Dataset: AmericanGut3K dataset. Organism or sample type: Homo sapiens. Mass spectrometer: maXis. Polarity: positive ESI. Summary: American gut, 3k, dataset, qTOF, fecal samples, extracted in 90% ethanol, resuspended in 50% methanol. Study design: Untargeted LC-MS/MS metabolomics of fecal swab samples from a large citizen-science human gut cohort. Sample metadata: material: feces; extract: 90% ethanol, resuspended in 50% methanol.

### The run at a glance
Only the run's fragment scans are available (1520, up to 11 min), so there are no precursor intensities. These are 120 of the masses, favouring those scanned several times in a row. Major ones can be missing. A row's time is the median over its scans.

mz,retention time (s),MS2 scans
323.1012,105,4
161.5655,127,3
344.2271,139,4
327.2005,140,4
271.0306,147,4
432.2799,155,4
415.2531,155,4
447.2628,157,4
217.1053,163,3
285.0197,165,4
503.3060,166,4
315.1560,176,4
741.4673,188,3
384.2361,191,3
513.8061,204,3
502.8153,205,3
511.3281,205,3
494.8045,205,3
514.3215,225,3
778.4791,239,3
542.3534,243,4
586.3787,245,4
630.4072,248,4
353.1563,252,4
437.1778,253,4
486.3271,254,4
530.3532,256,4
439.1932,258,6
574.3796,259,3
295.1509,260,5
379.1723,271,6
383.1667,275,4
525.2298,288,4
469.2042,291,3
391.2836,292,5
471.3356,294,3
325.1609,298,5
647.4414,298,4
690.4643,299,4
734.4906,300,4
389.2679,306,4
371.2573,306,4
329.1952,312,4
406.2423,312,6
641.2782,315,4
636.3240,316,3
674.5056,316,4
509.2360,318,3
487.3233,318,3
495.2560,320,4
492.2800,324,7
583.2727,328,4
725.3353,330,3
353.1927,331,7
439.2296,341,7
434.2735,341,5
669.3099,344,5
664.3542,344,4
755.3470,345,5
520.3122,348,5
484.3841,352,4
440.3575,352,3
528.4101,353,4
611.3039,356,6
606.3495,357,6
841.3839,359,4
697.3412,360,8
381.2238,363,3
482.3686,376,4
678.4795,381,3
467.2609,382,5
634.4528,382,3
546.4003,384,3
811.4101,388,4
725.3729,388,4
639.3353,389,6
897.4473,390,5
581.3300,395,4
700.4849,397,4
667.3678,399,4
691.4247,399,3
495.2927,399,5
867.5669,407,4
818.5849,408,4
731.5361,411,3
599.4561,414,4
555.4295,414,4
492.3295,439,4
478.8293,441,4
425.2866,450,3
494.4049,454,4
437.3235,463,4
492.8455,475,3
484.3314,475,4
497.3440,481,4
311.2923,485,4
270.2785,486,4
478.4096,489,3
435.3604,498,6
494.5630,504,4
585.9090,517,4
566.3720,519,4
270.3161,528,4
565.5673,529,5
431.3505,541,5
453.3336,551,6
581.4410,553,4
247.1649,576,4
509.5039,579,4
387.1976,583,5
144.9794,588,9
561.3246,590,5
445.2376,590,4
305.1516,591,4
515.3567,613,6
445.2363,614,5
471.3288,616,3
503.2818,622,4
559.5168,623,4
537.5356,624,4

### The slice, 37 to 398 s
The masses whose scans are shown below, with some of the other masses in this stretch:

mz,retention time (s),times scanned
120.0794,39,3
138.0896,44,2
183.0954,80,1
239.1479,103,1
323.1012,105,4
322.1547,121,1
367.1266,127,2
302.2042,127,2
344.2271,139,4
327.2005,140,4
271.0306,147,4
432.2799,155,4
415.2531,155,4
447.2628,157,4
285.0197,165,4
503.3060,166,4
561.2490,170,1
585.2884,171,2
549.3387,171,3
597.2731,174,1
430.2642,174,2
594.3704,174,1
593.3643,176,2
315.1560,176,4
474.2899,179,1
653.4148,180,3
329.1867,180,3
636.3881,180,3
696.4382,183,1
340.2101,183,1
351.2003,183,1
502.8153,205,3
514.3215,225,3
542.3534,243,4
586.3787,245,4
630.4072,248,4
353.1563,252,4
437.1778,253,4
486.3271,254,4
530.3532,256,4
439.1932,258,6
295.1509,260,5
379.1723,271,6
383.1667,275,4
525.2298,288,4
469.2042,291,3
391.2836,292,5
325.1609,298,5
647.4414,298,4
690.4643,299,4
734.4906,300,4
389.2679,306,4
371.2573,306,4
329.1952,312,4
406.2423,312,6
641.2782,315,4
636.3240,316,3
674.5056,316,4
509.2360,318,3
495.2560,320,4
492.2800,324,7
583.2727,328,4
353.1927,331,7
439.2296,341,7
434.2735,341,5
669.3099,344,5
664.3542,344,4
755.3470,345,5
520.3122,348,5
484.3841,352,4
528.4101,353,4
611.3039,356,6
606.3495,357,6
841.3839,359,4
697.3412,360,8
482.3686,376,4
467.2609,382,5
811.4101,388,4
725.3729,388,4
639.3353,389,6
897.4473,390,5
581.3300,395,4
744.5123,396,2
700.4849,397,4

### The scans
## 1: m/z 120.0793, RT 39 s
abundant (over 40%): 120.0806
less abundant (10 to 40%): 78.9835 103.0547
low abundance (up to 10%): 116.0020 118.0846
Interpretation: Ion formula probably C8H10N+.

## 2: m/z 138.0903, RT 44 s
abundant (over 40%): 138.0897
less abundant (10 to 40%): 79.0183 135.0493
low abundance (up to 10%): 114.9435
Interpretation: Ion formula probably C8H12NO+. A better scan would help confirm this.

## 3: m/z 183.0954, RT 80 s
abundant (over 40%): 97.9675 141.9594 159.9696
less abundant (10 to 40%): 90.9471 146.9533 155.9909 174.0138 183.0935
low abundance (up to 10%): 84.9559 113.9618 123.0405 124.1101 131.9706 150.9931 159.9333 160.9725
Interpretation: Reads as inorganic or metal-containing ion. Confidence 0.80.

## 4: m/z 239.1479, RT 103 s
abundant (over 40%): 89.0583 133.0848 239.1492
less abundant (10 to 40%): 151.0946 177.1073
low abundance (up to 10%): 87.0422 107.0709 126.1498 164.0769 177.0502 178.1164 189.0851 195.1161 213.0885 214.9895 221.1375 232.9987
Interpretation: Composition C10H23O6+; not identified further. A better scan would help confirm this.

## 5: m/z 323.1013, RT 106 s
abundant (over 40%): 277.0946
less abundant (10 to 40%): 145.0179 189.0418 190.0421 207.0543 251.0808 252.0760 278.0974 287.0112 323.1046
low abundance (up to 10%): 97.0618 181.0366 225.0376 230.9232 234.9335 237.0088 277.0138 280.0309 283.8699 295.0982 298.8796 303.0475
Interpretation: Ion formula probably C18H15N2O4+. A better scan would help confirm this.

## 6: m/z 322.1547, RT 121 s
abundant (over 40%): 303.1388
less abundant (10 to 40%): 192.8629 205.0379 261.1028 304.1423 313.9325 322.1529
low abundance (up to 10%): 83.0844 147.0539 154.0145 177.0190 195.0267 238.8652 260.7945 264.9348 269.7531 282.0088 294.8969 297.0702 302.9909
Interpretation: Ion formula probably C19H20N3O2+.

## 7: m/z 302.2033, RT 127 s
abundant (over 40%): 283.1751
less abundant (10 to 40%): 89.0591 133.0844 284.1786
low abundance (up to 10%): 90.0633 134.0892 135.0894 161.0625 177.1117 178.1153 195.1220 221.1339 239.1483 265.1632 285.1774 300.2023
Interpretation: Probably not a sample metabolite as such: magnesium adduct ion, MgC16H31O2Na+. Confidence 0.53.

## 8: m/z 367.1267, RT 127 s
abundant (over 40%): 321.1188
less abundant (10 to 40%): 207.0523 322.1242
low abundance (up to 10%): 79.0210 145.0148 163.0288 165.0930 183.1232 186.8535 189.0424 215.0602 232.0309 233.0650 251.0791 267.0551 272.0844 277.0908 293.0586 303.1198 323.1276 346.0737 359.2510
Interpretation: Ion formula probably C20H19N2O5+. A better scan would help confirm this.

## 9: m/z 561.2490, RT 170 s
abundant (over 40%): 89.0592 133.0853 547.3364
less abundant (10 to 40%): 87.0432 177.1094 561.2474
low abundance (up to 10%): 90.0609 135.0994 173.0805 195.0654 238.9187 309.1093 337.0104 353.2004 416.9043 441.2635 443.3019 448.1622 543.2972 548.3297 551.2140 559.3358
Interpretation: Small ions: 89.0592 C4H9O2+, 87.0432 C4H7O2+. Formula: undetermined. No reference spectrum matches.

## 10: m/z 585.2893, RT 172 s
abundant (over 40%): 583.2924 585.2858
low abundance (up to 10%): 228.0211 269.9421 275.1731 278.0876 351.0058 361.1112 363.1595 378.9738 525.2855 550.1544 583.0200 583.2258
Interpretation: Ion formula probably C24H50KO13+. A better scan would help confirm this. Much of the strong signal is not assigned to this ion.

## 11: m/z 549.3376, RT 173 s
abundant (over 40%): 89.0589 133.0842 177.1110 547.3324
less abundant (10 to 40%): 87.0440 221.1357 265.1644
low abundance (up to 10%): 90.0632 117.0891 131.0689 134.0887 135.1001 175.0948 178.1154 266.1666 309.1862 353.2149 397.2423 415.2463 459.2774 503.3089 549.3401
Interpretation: Small ions: 89.0589 C4H9O2+, 87.0440 C4H7O2+. Formula: undetermined. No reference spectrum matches.

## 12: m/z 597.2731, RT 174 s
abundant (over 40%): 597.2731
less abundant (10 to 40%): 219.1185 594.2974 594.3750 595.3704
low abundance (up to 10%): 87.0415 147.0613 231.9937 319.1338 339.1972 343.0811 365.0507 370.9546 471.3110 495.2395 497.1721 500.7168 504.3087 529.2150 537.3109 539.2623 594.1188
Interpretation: Ion formula probably C26H45O15+. A better scan would help confirm this.

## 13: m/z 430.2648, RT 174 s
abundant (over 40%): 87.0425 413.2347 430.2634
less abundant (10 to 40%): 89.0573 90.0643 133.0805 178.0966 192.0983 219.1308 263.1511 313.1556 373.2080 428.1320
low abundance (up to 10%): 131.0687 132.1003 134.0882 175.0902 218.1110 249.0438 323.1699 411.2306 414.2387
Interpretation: Ion formula probably C18H40NO10+. Another ion of the same compound would help confirm this. Much of the strong signal is not assigned to this ion.

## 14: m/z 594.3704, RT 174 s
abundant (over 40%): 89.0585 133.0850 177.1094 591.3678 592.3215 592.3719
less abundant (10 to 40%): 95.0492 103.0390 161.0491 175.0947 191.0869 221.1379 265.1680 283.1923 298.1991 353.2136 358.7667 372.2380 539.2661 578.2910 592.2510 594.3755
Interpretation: Ion formula probably C25H56NO14+. A better scan would help confirm this.

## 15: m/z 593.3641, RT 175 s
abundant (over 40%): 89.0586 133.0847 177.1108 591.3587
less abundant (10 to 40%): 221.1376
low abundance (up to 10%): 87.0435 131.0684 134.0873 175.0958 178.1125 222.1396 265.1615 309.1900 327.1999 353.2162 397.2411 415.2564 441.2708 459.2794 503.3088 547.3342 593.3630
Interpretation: Small ions: 89.0586 C4H9O2+, 87.0435 C4H7O2+. Formula: undetermined. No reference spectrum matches.

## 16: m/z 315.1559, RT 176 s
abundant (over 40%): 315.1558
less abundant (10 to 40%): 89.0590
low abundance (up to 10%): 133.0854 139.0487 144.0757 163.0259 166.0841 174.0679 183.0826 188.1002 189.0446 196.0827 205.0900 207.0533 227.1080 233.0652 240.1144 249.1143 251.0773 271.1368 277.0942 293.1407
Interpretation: Small ions: 144.0757 C5H10N3O2+, 89.0590 C4H9O2+. Formula: undetermined. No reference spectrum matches.

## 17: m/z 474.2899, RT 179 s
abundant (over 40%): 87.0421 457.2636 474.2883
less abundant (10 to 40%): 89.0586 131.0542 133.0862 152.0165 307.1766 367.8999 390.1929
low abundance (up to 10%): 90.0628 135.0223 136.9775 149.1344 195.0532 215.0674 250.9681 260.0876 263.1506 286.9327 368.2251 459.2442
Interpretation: Ion formula probably C20H44NO11+. Another ion of the same compound would help confirm this.

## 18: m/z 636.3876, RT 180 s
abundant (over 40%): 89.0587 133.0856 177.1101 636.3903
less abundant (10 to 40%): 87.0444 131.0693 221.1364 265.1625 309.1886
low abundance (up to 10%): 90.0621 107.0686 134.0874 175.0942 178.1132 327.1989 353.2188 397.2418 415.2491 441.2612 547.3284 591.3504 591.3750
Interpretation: Small ions: 89.0587 C4H9O2+, 87.0444 C4H7O2+. Formula: undetermined. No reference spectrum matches.

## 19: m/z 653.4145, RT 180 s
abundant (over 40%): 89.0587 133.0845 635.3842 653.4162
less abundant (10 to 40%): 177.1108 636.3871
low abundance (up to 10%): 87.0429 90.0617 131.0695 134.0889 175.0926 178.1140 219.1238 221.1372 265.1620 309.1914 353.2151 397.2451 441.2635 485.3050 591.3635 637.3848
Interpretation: Small ions: 89.0587 C4H9O2+, 87.0429 C4H7O2+. Formula: undetermined. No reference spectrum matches.

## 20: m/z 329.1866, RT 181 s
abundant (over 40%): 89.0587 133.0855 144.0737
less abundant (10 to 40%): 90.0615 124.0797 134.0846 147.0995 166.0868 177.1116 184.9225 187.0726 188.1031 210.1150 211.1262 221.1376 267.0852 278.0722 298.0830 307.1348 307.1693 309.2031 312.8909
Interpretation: Ion formula probably C19H25N2O3+. A better scan would help confirm this. Much of the strong signal is not assigned to this ion.

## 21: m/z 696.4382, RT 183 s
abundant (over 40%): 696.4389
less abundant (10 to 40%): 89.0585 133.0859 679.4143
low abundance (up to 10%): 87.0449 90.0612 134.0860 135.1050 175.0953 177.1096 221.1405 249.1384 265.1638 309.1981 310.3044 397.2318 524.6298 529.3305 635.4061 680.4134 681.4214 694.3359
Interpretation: Ion formula probably C30H66NO16+. A better scan would help confirm this.

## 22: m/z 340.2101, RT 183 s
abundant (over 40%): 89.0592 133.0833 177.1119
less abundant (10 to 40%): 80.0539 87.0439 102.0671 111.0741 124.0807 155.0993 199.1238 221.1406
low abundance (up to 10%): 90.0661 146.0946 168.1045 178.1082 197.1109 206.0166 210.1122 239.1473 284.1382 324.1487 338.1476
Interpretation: Small ions: 89.0592 C4H9O2+, 87.0439 C4H7O2+. Formula: undetermined. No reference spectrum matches.

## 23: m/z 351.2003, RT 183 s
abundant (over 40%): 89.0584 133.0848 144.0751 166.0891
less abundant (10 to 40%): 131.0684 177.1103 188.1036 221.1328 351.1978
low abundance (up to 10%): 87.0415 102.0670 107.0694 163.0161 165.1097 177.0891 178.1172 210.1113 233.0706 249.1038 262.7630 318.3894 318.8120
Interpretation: Ion formula probably C16H31O8+. A better scan would help confirm this.

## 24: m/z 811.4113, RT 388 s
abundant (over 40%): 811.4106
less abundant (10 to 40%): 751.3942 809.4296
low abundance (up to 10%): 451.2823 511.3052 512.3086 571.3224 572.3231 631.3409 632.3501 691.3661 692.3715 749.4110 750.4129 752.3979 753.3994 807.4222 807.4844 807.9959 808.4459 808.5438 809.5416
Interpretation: Ion formula probably C39H64NaO16+. A better scan would help confirm this.

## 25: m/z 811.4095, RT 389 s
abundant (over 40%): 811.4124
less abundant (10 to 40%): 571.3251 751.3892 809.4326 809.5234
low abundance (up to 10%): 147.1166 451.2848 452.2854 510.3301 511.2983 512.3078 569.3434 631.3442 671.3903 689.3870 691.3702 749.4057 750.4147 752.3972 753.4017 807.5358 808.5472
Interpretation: Ion formula probably C39H64NaO16+. A better scan would help confirm this.

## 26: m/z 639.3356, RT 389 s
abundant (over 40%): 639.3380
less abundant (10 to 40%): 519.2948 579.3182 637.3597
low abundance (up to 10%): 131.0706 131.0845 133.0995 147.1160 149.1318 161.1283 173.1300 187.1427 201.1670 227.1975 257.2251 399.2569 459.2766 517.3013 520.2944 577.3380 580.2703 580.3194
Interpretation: Ion formula probably C31H52NaO12+. A better scan would help confirm this. Confidence 0.79.
Peaks: 131.0706 = C6H11O3+; 131.0845 = C10H11+; 147.1160 = C11H15+; 149.1318 = C11H17+; 257.2251 = C19H29+; 399.2569 = C18H39O9+; 459.2766 = C20H43O11+ (loss of C11H9NaO); 517.3013 = C26H45O10+ (loss of C5H7NaO2); 579.3182 = C31H47O10+; 639.3380 = C31H52NaO12+ precursor

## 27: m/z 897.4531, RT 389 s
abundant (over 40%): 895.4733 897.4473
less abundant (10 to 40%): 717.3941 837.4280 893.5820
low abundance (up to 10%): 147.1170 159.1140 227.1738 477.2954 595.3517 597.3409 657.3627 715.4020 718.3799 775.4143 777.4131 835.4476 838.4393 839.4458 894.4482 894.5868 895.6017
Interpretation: Losses from the precursor: C2H4O2 to 837.4280. Small ions: 147.1170 C11H15+. Formula: undetermined. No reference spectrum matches.

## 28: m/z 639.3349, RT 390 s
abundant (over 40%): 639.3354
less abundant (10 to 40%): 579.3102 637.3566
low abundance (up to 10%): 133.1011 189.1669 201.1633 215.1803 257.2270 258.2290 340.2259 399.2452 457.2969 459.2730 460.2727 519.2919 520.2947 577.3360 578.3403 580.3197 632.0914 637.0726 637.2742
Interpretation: Ion formula probably C31H52NaO12+. A better scan would help confirm this. Confidence 0.79.
Peaks: 133.1011 = C10H13+; 201.1633 = C15H21+; 215.1803 = C16H23+; 257.2270 = C19H29+; 459.2730 = C25H40NaO6+ (loss of C6H12O6); 577.3360 = C30H50NaO9+ (loss of CH2O3); 578.3403 = C30H51NaO9+•; 579.3102 = C29H48NaO10+ (loss of C2H4O2); 639.3354 = C31H52NaO12+ precursor

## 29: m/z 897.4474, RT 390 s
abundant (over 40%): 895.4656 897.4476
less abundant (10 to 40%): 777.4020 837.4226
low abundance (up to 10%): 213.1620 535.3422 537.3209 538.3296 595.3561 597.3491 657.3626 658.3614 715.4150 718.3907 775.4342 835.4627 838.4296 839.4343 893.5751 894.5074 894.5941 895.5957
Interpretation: Ion formula probably C43H70NaO18+. A better scan would help confirm this.

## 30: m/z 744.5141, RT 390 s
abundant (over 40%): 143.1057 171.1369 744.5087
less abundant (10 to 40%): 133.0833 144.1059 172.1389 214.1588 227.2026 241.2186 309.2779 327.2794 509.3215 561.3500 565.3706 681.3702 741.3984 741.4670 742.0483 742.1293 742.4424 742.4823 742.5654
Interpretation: Ion formula probably C36H74NO14+. A better scan would help confirm this.

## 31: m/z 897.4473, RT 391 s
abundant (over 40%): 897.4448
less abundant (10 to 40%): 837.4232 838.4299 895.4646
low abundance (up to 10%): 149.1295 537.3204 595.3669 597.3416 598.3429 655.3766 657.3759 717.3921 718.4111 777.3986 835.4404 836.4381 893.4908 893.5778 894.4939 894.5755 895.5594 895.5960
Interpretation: Ion formula probably C43H70NaO18+. A better scan would help confirm this.

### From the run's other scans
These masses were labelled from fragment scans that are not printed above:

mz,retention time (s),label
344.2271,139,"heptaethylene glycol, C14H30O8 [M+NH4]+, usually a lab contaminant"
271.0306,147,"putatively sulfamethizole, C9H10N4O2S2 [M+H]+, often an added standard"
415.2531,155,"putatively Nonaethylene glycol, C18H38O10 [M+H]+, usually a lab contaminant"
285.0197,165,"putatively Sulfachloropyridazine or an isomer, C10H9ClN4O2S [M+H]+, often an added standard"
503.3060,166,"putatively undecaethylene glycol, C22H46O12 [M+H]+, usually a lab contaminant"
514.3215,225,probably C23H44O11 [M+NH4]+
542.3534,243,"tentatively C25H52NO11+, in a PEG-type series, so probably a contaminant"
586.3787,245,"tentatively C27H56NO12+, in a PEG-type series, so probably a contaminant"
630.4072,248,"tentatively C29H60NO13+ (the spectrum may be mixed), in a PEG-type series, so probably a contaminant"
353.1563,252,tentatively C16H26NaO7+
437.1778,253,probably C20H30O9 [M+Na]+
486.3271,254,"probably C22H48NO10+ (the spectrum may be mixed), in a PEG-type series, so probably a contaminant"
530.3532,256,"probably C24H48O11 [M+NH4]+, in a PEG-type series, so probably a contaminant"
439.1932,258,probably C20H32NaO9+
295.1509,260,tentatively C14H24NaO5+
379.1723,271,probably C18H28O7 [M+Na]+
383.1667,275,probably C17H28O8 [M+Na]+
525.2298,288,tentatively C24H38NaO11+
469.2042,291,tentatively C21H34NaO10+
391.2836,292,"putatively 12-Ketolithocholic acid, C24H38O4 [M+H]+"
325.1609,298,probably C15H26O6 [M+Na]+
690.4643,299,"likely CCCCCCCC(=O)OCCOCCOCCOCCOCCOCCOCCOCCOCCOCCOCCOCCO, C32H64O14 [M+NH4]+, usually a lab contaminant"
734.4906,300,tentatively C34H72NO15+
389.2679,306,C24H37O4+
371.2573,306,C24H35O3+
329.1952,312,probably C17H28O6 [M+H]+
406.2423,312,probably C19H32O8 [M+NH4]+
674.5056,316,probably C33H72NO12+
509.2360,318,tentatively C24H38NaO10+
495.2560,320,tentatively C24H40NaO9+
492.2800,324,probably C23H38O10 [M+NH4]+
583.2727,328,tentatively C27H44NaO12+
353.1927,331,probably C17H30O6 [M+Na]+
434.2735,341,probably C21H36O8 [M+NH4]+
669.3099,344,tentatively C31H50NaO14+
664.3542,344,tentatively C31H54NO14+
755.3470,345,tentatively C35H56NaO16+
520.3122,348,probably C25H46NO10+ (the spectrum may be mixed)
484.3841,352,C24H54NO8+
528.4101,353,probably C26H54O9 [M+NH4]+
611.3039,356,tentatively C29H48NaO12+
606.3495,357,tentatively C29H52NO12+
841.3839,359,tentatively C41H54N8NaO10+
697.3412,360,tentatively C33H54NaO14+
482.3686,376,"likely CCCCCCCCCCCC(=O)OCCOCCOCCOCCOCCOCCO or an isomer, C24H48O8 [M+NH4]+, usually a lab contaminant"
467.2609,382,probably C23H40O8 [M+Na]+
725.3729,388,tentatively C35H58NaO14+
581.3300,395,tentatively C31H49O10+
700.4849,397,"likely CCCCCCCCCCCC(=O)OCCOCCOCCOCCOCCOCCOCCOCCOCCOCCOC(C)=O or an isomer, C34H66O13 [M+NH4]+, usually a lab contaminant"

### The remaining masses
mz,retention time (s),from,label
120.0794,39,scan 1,tentatively C8H10N+
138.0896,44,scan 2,tentatively C8H12NO+
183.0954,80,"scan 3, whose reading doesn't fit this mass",not assigned
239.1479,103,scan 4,probably C10H23O6+
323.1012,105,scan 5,tentatively C18H15N2O4+
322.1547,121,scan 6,tentatively C19H20N3O2+
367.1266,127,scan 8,tentatively C20H19N2O5+
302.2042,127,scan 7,probably a magnesium adduct ion
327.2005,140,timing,"probably [M+H]+ of the molecule that gives 344.2271 (heptaethylene glycol), usually a lab contaminant"
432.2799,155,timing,"probably [M+NH4]+ of the molecule that gives 415.2531 (putatively Nonaethylene glycol), usually a lab contaminant"
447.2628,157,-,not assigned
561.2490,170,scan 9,not assigned
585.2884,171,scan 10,tentatively C24H50KO13+ (the spectrum may be mixed)
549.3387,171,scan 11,not assigned
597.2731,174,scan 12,tentatively C26H45O15+
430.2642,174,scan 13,tentatively C18H40NO10+ (the spectrum may be mixed)
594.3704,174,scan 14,tentatively C25H56NO14+
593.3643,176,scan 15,not assigned
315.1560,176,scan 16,not assigned
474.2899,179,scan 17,tentatively C20H44NO11+
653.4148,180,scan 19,not assigned
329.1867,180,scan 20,tentatively C19H25N2O3+ (the spectrum may be mixed)
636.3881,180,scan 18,not assigned
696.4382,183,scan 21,tentatively C30H66NO16+
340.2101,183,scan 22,not assigned
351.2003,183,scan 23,tentatively C16H31O8+
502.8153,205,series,"likely an ethoxylated polymer, in a series 44.026 Da apart in neutral mass"
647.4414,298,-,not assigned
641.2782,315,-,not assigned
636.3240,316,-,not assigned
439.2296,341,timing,probably [M+Na]+ of the molecule that gives 434.2735 (C21H36O8)
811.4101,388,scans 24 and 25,tentatively C39H64NaO16+
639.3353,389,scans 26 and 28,tentatively C31H52NaO12+
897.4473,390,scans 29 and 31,tentatively C43H70NaO18+
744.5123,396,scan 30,tentatively C36H74NO14+

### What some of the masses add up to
- At 139 s, 2 masses probably come from one molecule, heptaethylene glycol (C14H30O8), usually a lab contaminant: 344.2271 [M+NH4]+ and 327.2005 [M+H]+.
- At 155 s, 2 masses probably come from one molecule, putatively Nonaethylene glycol (C18H38O10), usually a lab contaminant: 415.2531 [M+H]+ and 432.2799 [M+NH4]+.
- At 341 s, 2 masses probably come from one molecule, C21H36O8: 434.2735 [M+NH4]+ and 439.2296 [M+Na]+.